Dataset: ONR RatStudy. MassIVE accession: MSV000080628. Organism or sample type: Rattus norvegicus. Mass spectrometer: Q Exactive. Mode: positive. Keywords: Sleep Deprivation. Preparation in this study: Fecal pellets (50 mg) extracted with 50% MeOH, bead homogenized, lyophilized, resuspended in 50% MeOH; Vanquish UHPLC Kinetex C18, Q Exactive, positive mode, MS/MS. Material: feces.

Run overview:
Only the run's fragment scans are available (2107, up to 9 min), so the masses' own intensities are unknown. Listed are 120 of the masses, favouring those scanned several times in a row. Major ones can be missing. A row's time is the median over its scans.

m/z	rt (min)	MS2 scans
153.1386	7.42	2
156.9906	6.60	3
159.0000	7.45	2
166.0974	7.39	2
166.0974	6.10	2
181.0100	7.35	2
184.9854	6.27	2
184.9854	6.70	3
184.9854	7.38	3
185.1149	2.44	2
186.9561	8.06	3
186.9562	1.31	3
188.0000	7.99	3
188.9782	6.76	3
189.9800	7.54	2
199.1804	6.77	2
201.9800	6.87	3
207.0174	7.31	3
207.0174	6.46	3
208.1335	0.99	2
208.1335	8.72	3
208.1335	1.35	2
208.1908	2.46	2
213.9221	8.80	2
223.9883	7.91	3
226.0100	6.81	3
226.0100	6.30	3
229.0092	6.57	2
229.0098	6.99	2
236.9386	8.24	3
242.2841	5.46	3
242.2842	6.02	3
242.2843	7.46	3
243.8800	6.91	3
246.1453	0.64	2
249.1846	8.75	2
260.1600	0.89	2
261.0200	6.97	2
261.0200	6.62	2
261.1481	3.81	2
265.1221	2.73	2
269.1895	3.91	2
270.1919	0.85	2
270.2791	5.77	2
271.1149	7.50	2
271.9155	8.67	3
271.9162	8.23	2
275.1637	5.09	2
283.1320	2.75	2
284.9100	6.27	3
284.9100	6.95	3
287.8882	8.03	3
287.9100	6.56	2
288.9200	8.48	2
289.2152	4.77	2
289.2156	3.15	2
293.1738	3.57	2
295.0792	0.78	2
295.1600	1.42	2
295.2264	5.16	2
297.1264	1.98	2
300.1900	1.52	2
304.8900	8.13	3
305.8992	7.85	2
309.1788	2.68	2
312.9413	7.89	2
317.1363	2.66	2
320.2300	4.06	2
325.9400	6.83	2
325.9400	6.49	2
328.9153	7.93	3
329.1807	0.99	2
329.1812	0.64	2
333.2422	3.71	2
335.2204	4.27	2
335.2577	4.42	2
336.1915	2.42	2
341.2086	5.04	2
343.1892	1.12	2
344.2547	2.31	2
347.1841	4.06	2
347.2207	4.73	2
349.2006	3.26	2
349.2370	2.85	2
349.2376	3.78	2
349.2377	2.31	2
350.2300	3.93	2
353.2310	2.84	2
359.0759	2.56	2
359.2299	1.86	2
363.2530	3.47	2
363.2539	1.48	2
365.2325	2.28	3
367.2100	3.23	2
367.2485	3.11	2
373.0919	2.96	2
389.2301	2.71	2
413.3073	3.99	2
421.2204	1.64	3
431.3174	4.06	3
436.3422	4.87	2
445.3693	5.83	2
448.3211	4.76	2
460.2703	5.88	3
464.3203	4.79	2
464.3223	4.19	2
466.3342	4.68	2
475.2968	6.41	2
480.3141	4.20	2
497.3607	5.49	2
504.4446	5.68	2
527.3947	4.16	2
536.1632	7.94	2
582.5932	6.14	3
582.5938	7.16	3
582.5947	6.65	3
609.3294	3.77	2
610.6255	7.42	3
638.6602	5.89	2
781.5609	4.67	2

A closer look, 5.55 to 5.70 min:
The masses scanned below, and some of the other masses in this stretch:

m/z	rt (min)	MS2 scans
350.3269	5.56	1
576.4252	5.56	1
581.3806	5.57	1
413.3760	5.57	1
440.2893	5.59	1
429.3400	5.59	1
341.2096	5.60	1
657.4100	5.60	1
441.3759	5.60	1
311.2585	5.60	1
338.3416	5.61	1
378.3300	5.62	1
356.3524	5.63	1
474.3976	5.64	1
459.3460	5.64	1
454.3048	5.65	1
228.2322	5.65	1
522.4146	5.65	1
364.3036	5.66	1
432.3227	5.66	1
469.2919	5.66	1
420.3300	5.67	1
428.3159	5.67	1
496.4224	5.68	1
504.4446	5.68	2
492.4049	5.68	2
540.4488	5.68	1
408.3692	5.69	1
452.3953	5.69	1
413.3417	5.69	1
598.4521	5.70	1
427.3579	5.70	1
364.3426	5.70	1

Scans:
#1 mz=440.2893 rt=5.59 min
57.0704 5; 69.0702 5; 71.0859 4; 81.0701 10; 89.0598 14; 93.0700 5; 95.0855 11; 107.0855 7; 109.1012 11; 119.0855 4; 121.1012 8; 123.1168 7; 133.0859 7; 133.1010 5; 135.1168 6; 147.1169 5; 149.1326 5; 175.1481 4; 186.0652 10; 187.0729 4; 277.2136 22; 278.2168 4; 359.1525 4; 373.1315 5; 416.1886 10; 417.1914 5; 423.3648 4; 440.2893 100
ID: By mass alone: 149.1326 C11H17+, 147.1169 C11H15+, 135.1168 C10H15+, 133.1010 C10H13+, 123.1168 C9H15+, 121.1012 C9H13+, 119.0855 C9H11+, 109.1012 C8H13+, 107.0855 C8H11+, 95.0855 C7H11+, 93.0700 C7H9+, 89.0598 C4H9O2+, 81.0701 C6H9+, 71.0859 C5H11+, 69.0702 C5H9+, 57.0704 C4H9+.

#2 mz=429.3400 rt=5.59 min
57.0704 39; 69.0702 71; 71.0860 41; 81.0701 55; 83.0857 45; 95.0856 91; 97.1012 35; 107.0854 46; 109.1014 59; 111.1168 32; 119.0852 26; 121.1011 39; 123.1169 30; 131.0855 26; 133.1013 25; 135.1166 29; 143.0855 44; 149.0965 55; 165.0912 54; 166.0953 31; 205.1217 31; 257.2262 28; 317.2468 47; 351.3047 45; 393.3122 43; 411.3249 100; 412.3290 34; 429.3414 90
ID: By mass alone: 149.0965 C10H13O+, 143.0855 C11H11+, 135.1166 C10H15+, 133.1013 C10H13+, 131.0855 C10H11+, 123.1169 C9H15+, 121.1011 C9H13+, 119.0852 C9H11+, 111.1168 C8H15+, 109.1014 C8H13+, 107.0854 C8H11+, 97.1012 C7H13+, 95.0856 C7H11+, 83.0857 C6H11+, 81.0701 C6H9+, 71.0860 C5H11+, 69.0702 C5H9+, 57.0704 C4H9+.

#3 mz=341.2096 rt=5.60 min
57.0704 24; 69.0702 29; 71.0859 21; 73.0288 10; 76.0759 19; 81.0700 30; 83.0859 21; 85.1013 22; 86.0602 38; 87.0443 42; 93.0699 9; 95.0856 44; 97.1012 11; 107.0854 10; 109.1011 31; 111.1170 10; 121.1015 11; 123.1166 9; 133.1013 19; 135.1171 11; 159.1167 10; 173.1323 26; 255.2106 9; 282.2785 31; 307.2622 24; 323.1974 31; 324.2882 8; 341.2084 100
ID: Ion formula probably C22H29O3+. Estimated probability 0.72.
Annotated peaks: 57.0704: C4H9+; 69.0702: C5H9+; 71.0859: C5H11+; 73.0288: C3H5O2+; 81.0700: C6H9+; 83.0859: C6H11+; 85.1013: C6H13+; 87.0443: C4H7O2+; 93.0699: C7H9+; 95.0856: C7H11+; 97.1012: C7H13+; 107.0854: C8H11+; 109.1011: C8H13+; 111.1170: C8H15+; 121.1015: C9H13+; 123.1166: C9H15+; 133.1013: C10H13+; 135.1171: C10H15+; 159.1167: C12H15+; 173.1323: C13H17+; 255.2106: C19H27+ (loss of C3H2O3); 341.2084: C22H29O3+ precursor

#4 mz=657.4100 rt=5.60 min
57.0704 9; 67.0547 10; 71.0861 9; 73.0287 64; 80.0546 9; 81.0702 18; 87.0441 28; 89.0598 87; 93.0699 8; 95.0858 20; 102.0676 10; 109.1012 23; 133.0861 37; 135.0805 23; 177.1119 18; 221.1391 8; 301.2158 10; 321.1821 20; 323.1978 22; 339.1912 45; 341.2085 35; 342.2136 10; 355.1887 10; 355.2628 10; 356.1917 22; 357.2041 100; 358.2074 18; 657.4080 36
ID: Ion formula probably C40H58NaO6+. This ion alone may not settle the call. Estimated probability 0.57.
Annotated peaks: 57.0704: C4H9+; 67.0547: C5H7+; 71.0861: C5H11+; 73.0287: C3H5O2+; 81.0702: C6H9+; 87.0441: C4H7O2+; 93.0699: C7H9+; 95.0858: C7H11+; 109.1012: C8H13+; 135.0805: C9H11O+; 321.1821: C20H26NaO2+; 323.1978: C20H28NaO2+; 339.1912: C20H28NaO3+; 341.2085: C20H30NaO3+; 657.4080: C40H58NaO6+ precursor

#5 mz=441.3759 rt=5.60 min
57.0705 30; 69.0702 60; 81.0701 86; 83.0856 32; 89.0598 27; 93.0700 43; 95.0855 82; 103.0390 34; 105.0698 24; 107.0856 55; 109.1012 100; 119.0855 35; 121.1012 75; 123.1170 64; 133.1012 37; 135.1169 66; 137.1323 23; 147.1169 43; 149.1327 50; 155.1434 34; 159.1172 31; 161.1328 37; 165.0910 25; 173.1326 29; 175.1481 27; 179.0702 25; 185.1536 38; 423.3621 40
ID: Ion formula probably C30H49O2+. Estimated probability 0.87. Class: Prenol lipids. This scan alone may not settle the call.
Ranked candidates for C30H48O2 [M+H]+: allobetulone, CC1(C)CCC23CCC4(C)C(CCC5C6(C)CCC(=O)C(C)(C)C6CCC54C)C2C1OC3: 6%; Betulinaldehyde, C=C(C)C1CCC2(C=O)CCC3(C)C(CCC4C5(C)CCC(O)C(C)(C)C5CCC43C)C12: 4%; CC1(C)CCC23CCC4(C)C(CCC5C6(C)C(=O)CCC(C)(C)C6CCC54C)C2C1OC3: 3%; C=C(C=O)C1CCC2(C)CCC3(C)C(CCC4C5(C)CCC(O)C(C)(C)C5CCC43C)C12: 3%; not listed: 84%
Annotated peaks: 57.0705: C4H9+; 69.0702: C5H9+; 81.0701: C6H9+; 83.0856: C6H11+; 93.0700: C7H9+; 95.0855: C7H11+; 105.0698: C8H9+; 107.0856: C8H11+; 109.1012: C8H13+; 119.0855: C9H11+; 121.1012: C9H13+; 123.1170: C9H15+; 133.1012: C10H13+; 135.1169: C10H15+; 137.1323: C10H17+; 147.1169: C11H15+; 149.1327: C11H17+; 155.1434: C10H19O+; 159.1172: C12H15+; 161.1328: C12H17+; 165.0910: C10H13O2+; 173.1326: C13H17+; 175.1481: C13H19+; 185.1536: C11H21O2+; 423.3621: C30H47O+ (loss of H2O)

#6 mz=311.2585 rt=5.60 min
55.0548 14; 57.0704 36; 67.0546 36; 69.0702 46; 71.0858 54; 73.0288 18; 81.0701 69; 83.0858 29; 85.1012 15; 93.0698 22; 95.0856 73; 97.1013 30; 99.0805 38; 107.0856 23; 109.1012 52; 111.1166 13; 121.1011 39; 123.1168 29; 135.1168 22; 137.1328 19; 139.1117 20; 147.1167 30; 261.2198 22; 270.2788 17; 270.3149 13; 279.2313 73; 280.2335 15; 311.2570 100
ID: Ion formula C19H35O3+; adduct and structure open. Estimated probability 1.00.
Annotated peaks: 55.0548: C4H7+; 57.0704: C4H9+; 67.0546: C5H7+; 69.0702: C5H9+; 71.0858: C5H11+; 73.0288: C3H5O2+; 81.0701: C6H9+; 83.0858: C6H11+; 85.1012: C6H13+; 93.0698: C7H9+; 95.0856: C7H11+; 97.1013: C7H13+; 99.0805: C6H11O+; 107.0856: C8H11+; 109.1012: C8H13+; 111.1166: C8H15+; 121.1011: C9H13+; 123.1168: C9H15+; 135.1168: C10H15+; 137.1328: C10H17+; 139.1117: C9H15O+; 147.1167: C11H15+; 261.2198: C18H29O+; 279.2313: C18H31O2+ (loss of CH4O); 311.2570: C19H35O3+ precursor

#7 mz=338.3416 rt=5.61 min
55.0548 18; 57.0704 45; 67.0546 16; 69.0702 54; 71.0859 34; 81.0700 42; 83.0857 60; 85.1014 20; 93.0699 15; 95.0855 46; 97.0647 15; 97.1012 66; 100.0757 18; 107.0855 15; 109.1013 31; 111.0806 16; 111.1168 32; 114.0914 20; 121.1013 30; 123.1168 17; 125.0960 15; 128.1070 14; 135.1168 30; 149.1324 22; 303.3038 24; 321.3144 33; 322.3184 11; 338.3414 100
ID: Ion formula C22H44NO+; adduct and structure open. Estimated probability 1.00. Class: Fatty Acyls.
Annotated peaks: 55.0548: C4H7+; 57.0704: C4H9+; 67.0546: C5H7+; 69.0702: C5H9+; 71.0859: C5H11+; 81.0700: C6H9+; 83.0857: C6H11+; 85.1014: C6H13+; 93.0699: C7H9+; 95.0855: C7H11+; 97.0647: C6H9O+; 97.1012: C7H13+; 100.0757: C5H10NO+; 107.0855: C8H11+; 109.1013: C8H13+; 111.0806: C7H11O+; 111.1168: C8H15+; 114.0914: C6H12NO+; 121.1013: C9H13+; 123.1168: C9H15+; 125.0960: C8H13O+; 128.1070: C7H14NO+; 135.1168: C10H15+; 149.1324: C11H17+; 303.3038: C22H39+ (loss of H2O + NH3); 321.3144: C22H41O+ (loss of NH3); 338.3414: C22H44NO+ precursor

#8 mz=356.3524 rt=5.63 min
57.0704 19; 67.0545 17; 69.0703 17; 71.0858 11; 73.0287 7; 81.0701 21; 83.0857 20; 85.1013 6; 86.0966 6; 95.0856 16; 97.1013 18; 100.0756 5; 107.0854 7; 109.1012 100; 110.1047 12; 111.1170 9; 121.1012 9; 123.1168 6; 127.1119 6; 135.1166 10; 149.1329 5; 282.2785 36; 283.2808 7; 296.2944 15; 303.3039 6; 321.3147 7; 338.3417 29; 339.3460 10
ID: Ion formula probably C22H46NO2+. Estimated probability 0.87.
Annotated peaks: 57.0704: C4H9+; 67.0545: C5H7+; 69.0703: C5H9+; 71.0858: C5H11+; 73.0287: C3H5O2+; 81.0701: C6H9+; 83.0857: C6H11+; 85.1013: C6H13+; 86.0966: C5H12N+; 95.0856: C7H11+; 97.1013: C7H13+; 100.0756: C5H10NO+; 107.0854: C8H11+; 109.1012: C8H13+; 111.1170: C8H15+; 121.1012: C9H13+; 123.1168: C9H15+; 127.1119: C8H15O+; 135.1166: C10H15+; 149.1329: C11H17+; 282.2785: C18H36NO+ (loss of C4H10O); 296.2944: C19H38NO+ (loss of C3H8O); 303.3039: C22H39+ (loss of 2 H2O + NH3); 321.3147: C22H41O+ (loss of H2O + NH3); 338.3417: C22H44NO+ (loss of H2O)

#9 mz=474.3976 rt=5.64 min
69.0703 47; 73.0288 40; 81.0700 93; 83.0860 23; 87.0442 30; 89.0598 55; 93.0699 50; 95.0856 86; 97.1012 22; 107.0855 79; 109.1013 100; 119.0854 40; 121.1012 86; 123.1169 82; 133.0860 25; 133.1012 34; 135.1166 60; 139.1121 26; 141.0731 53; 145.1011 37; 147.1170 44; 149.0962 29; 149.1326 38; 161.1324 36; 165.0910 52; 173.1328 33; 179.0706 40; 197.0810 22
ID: By mass alone: 173.1328 C13H17+, 161.1324 C12H17+, 149.1326 C11H17+, 147.1170 C11H15+, 145.1011 C11H13+, 135.1166 C10H15+, 133.1012 C10H13+, 123.1169 C9H15+, 121.1012 C9H13+, 119.0854 C9H11+, 109.1013 C8H13+, 107.0855 C8H11+, 97.1012 C7H13+, 95.0856 C7H11+, 93.0699 C7H9+, 89.0598 C4H9O2+, 87.0442 C4H7O2+, 83.0860 C6H11+, 81.0700 C6H9+, 73.0288 C3H5O2+, 69.0703 C5H9+. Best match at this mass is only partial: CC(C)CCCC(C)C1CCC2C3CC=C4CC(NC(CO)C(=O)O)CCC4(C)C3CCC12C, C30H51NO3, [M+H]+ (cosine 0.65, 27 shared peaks).

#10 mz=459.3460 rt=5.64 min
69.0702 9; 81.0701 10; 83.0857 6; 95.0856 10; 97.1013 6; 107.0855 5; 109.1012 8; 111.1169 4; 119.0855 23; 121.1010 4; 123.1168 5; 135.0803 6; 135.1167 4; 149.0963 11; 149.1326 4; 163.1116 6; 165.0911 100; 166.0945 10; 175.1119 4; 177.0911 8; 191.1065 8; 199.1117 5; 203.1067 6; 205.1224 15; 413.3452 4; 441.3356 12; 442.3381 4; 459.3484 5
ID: Ion formula C29H47O4+; adduct and structure open. Estimated probability 0.99. Class: Prenol lipids.
Annotated peaks: 69.0702: C5H9+; 81.0701: C6H9+; 83.0857: C6H11+; 95.0856: C7H11+; 97.1013: C7H13+; 107.0855: C8H11+; 109.1012: C8H13+; 119.0855: C9H11+; 123.1168: C9H15+; 135.0803: C9H11O+; 135.1167: C10H15+; 149.0963: C10H13O+; 149.1326: C11H17+; 163.1116: C11H15O+; 165.0911: C10H13O2+; 177.0911: C11H13O2+; 191.1065: C12H15O2+; 199.1117: C14H15O+; 203.1067: C13H15O2+; 205.1224: C13H17O2+; 441.3356: C29H45O3+ (loss of H2O); 459.3484: C29H47O4+ precursor

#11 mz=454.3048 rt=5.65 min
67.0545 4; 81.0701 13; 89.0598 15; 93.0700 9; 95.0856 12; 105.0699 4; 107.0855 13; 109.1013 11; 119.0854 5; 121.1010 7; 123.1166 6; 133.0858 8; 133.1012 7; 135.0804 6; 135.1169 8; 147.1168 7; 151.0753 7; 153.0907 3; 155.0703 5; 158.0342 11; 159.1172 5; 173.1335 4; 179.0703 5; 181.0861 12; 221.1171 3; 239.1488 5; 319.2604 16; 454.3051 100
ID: By mass alone: 173.1335 C13H17+, 159.1172 C12H15+, 147.1168 C11H15+, 135.1169 C10H15+, 133.1012 C10H13+, 123.1166 C9H15+, 121.1010 C9H13+, 119.0854 C9H11+, 109.1013 C8H13+, 107.0855 C8H11+, 105.0699 C8H9+, 95.0856 C7H11+, 93.0700 C7H9+, 89.0598 C4H9O2+, 81.0701 C6H9+, 67.0545 C5H7+.

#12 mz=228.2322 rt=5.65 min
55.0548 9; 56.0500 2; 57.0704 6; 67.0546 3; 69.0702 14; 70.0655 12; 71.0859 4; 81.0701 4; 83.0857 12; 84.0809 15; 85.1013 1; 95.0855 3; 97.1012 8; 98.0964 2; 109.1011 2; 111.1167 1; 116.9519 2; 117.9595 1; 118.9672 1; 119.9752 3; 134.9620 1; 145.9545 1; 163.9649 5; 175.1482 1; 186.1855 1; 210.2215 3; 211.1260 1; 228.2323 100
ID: Ion formula C14H30NO+; adduct and structure open. Estimated probability 1.00.
Annotated peaks: 55.0548: C4H7+; 56.0500: C3H6N+; 57.0704: C4H9+; 67.0546: C5H7+; 69.0702: C5H9+; 70.0655: C4H8N+; 71.0859: C5H11+; 81.0701: C6H9+; 83.0857: C6H11+; 84.0809: C5H10N+; 85.1013: C6H13+; 95.0855: C7H11+; 97.1012: C7H13+; 98.0964: C6H12N+; 109.1011: C8H13+; 111.1167: C8H15+; 186.1855: C11H24NO+ (loss of C3H6); 210.2215: C14H28N+ (loss of H2O); 228.2323: C14H30NO+ precursor

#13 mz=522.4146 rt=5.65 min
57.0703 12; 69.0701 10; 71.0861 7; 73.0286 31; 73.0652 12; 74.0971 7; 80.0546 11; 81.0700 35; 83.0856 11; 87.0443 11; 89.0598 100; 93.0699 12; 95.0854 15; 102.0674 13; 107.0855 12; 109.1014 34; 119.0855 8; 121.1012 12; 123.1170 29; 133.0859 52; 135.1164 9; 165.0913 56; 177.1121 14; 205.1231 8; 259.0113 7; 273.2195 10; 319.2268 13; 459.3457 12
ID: Ion formula probably C31H56NO5+. Estimated probability 0.75.
Annotated peaks: 57.0703: C4H9+; 69.0701: C5H9+; 71.0861: C5H11+; 73.0286: C3H5O2+; 73.0652: C4H9O+; 81.0700: C6H9+; 83.0856: C6H11+; 87.0443: C4H7O2+; 93.0699: C7H9+; 95.0854: C7H11+; 107.0855: C8H11+; 109.1014: C8H13+; 119.0855: C9H11+; 121.1012: C9H13+; 123.1170: C9H15+; 135.1164: C10H15+; 165.0913: C10H13O2+; 205.1231: C13H17O2+; 273.2195: C19H29O+; 319.2268: C20H31O3+; 459.3457: C29H47O4+

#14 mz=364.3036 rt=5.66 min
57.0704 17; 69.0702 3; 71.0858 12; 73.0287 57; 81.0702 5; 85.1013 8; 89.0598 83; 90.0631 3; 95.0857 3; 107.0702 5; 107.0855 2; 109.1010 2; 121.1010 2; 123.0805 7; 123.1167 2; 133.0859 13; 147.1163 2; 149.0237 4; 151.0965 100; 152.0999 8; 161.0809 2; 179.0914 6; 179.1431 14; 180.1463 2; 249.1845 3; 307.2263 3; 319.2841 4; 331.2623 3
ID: Likely 2-[2-(2-dodecoxyethoxy)ethoxy]ethyl formate, CCCCCCCCCCCCOCCOCCOCCOC=O or a close isomer (C19H38O5, [M+NH4]+). Estimated probability 0.70. Class: Carboxylic acids and derivatives.
Annotated peaks: 57.0704: C4H9+; 71.0858: C5H11+; 73.0287: C3H5O2+; 81.0702: C6H9+; 85.1013: C6H13+; 107.0702: C4H11O3+; 123.0805: C8H11O+; 151.0965: C6H15O4+; 179.0914: C7H15O5+; 179.1431: C12H19O+

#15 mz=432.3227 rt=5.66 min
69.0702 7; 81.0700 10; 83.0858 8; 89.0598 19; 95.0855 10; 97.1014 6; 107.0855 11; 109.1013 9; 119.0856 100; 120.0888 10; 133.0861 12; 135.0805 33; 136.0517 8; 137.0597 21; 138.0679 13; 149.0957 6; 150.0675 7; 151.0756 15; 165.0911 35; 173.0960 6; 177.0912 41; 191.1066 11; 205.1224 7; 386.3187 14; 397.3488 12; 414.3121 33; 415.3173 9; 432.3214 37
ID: Mass differences fit H2O to 414.3121, CH2O2 to 386.3187. By mass alone: 119.0856 C9H11+, 109.1013 C8H13+, 107.0855 C8H11+, 97.1014 C7H13+, 95.0855 C7H11+, 89.0598 C4H9O2+, 83.0858 C6H11+, 81.0700 C6H9+, 69.0702 C5H9+.

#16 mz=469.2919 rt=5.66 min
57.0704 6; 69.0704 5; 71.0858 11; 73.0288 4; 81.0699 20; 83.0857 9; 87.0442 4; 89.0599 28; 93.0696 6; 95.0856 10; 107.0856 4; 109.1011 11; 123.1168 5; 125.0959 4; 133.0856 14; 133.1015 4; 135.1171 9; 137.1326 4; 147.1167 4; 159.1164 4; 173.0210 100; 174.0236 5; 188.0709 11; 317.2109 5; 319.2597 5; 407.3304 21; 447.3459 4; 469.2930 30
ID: Likely the lipid LPG O-16:1 (C22H45O8P, [M+H]+). This scan alone may not settle the call. Estimated probability 0.83.
Annotated peaks: 57.0704: C4H9+; 69.0704: C5H9+; 71.0858: C5H11+; 73.0288: C3H5O2+; 81.0699: C6H9+; 83.0857: C6H11+; 87.0442: C4H7O2+; 89.0599: C4H9O2+; 93.0696: C7H9+; 95.0856: C7H11+; 109.1011: C8H13+; 123.1168: C9H15+; 125.0959: C8H13O+; 133.0856: C6H13O3+; 133.1015: C10H13+; 135.1171: C10H15+; 137.1326: C10H17+; 147.1167: C11H15+; 173.0210: C3H10O6P+; 317.2109: C20H29O3+; 469.2930: C22H46O8P+ precursor

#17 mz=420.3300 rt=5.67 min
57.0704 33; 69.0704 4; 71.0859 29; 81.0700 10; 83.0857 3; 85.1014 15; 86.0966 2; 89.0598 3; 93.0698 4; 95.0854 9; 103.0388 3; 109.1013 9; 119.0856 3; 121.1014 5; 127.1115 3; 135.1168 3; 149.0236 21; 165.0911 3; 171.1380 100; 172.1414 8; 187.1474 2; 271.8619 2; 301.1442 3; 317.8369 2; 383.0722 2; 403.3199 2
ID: Likely formula C22H42O6 ([M+NH4]+, ion C22H46NO6+). Estimated probability 0.89.
Ranked candidates for C22H42O6 [M+NH4]+: 2-[2-(2-octanoyloxyethoxy)ethoxy]ethyl octanoate, CCCCCCCC(=O)OCCOCCOCCOC(=O)CCCCCCC: 18%; Triethylene glycol bis(2-ethylhexanoate), CCCCC(CC)C(=O)OCCOCCOCCOC(=O)C(CC)CCCC: 4%; not listed: 78%
Annotated peaks: 57.0704: C4H9+; 71.0859: C5H11+; 81.0700: C6H9+; 85.1014: C6H13+; 95.0854: C7H11+; 109.1013: C8H13+; 121.1014: C9H13+; 171.1380: C10H19O2+

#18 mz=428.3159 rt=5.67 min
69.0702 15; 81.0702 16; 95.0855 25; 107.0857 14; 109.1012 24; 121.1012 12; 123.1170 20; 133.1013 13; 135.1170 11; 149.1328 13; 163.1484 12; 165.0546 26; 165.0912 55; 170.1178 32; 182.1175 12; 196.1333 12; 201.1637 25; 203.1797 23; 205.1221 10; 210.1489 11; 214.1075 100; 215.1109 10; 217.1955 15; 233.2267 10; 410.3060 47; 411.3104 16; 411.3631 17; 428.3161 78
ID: Ion formula probably C27H42NO3+. Estimated probability 0.76.
Annotated peaks: 69.0702: C5H9+; 81.0702: C6H9+; 95.0855: C7H11+; 107.0857: C8H11+; 109.1012: C8H13+; 121.1012: C9H13+; 123.1170: C9H15+; 133.1013: C10H13+; 135.1170: C10H15+; 149.1328: C11H17+; 163.1484: C12H19+; 165.0546: C9H9O3+; 165.0912: C10H13O2+; 170.1178: C9H16NO2+; 182.1175: C10H16NO2+; 196.1333: C11H18NO2+; 201.1637: C15H21+; 203.1797: C15H23+; 205.1221: C13H17O2+; 210.1489: C12H20NO2+; 217.1955: C16H25+; 233.2267: C17H29+; 410.3060: C27H40NO2+ (loss of H2O); 428.3161: C27H42NO3+ precursor

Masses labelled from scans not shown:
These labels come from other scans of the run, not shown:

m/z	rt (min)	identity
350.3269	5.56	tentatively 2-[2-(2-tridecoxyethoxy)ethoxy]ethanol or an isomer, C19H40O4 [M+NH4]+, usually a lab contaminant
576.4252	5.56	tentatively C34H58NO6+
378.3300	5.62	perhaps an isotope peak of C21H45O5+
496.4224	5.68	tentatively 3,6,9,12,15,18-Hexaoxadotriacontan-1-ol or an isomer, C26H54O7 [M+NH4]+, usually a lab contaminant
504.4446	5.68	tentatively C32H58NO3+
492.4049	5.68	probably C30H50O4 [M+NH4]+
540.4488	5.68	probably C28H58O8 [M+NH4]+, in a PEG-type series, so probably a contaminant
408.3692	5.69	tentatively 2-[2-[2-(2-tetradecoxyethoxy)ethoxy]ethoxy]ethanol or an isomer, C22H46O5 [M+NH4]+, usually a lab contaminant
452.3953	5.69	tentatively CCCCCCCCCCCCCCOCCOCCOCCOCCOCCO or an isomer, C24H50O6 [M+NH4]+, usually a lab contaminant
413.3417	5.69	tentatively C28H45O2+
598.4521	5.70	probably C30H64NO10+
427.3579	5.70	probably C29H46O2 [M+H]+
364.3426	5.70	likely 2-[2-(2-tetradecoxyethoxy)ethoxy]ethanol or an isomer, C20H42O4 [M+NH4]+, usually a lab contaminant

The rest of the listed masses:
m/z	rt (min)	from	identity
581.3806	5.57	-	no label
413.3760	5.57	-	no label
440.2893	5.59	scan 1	no label
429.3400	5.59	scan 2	no label
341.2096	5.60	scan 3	tentatively C22H29O3+
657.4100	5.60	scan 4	tentatively C40H58NaO6+
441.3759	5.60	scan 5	tentatively C30H49O2+
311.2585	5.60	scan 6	C19H35O3+
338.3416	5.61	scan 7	C22H44NO+
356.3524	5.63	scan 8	tentatively C22H46NO2+
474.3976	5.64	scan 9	no label
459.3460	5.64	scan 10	C29H47O4+
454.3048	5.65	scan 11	no label
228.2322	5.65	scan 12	C14H30NO+
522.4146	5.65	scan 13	tentatively C31H56NO5+
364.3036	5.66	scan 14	likely 2-[2-(2-dodecoxyethoxy)ethoxy]ethyl formate or an isomer, C19H38O5 [M+NH4]+, usually a lab contaminant
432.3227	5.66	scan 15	no label
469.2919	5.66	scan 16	likely LPG O-16:1, C22H45O8P [M+H]+
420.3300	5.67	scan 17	probably C22H42O6 [M+NH4]+
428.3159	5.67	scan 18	tentatively C27H42NO3+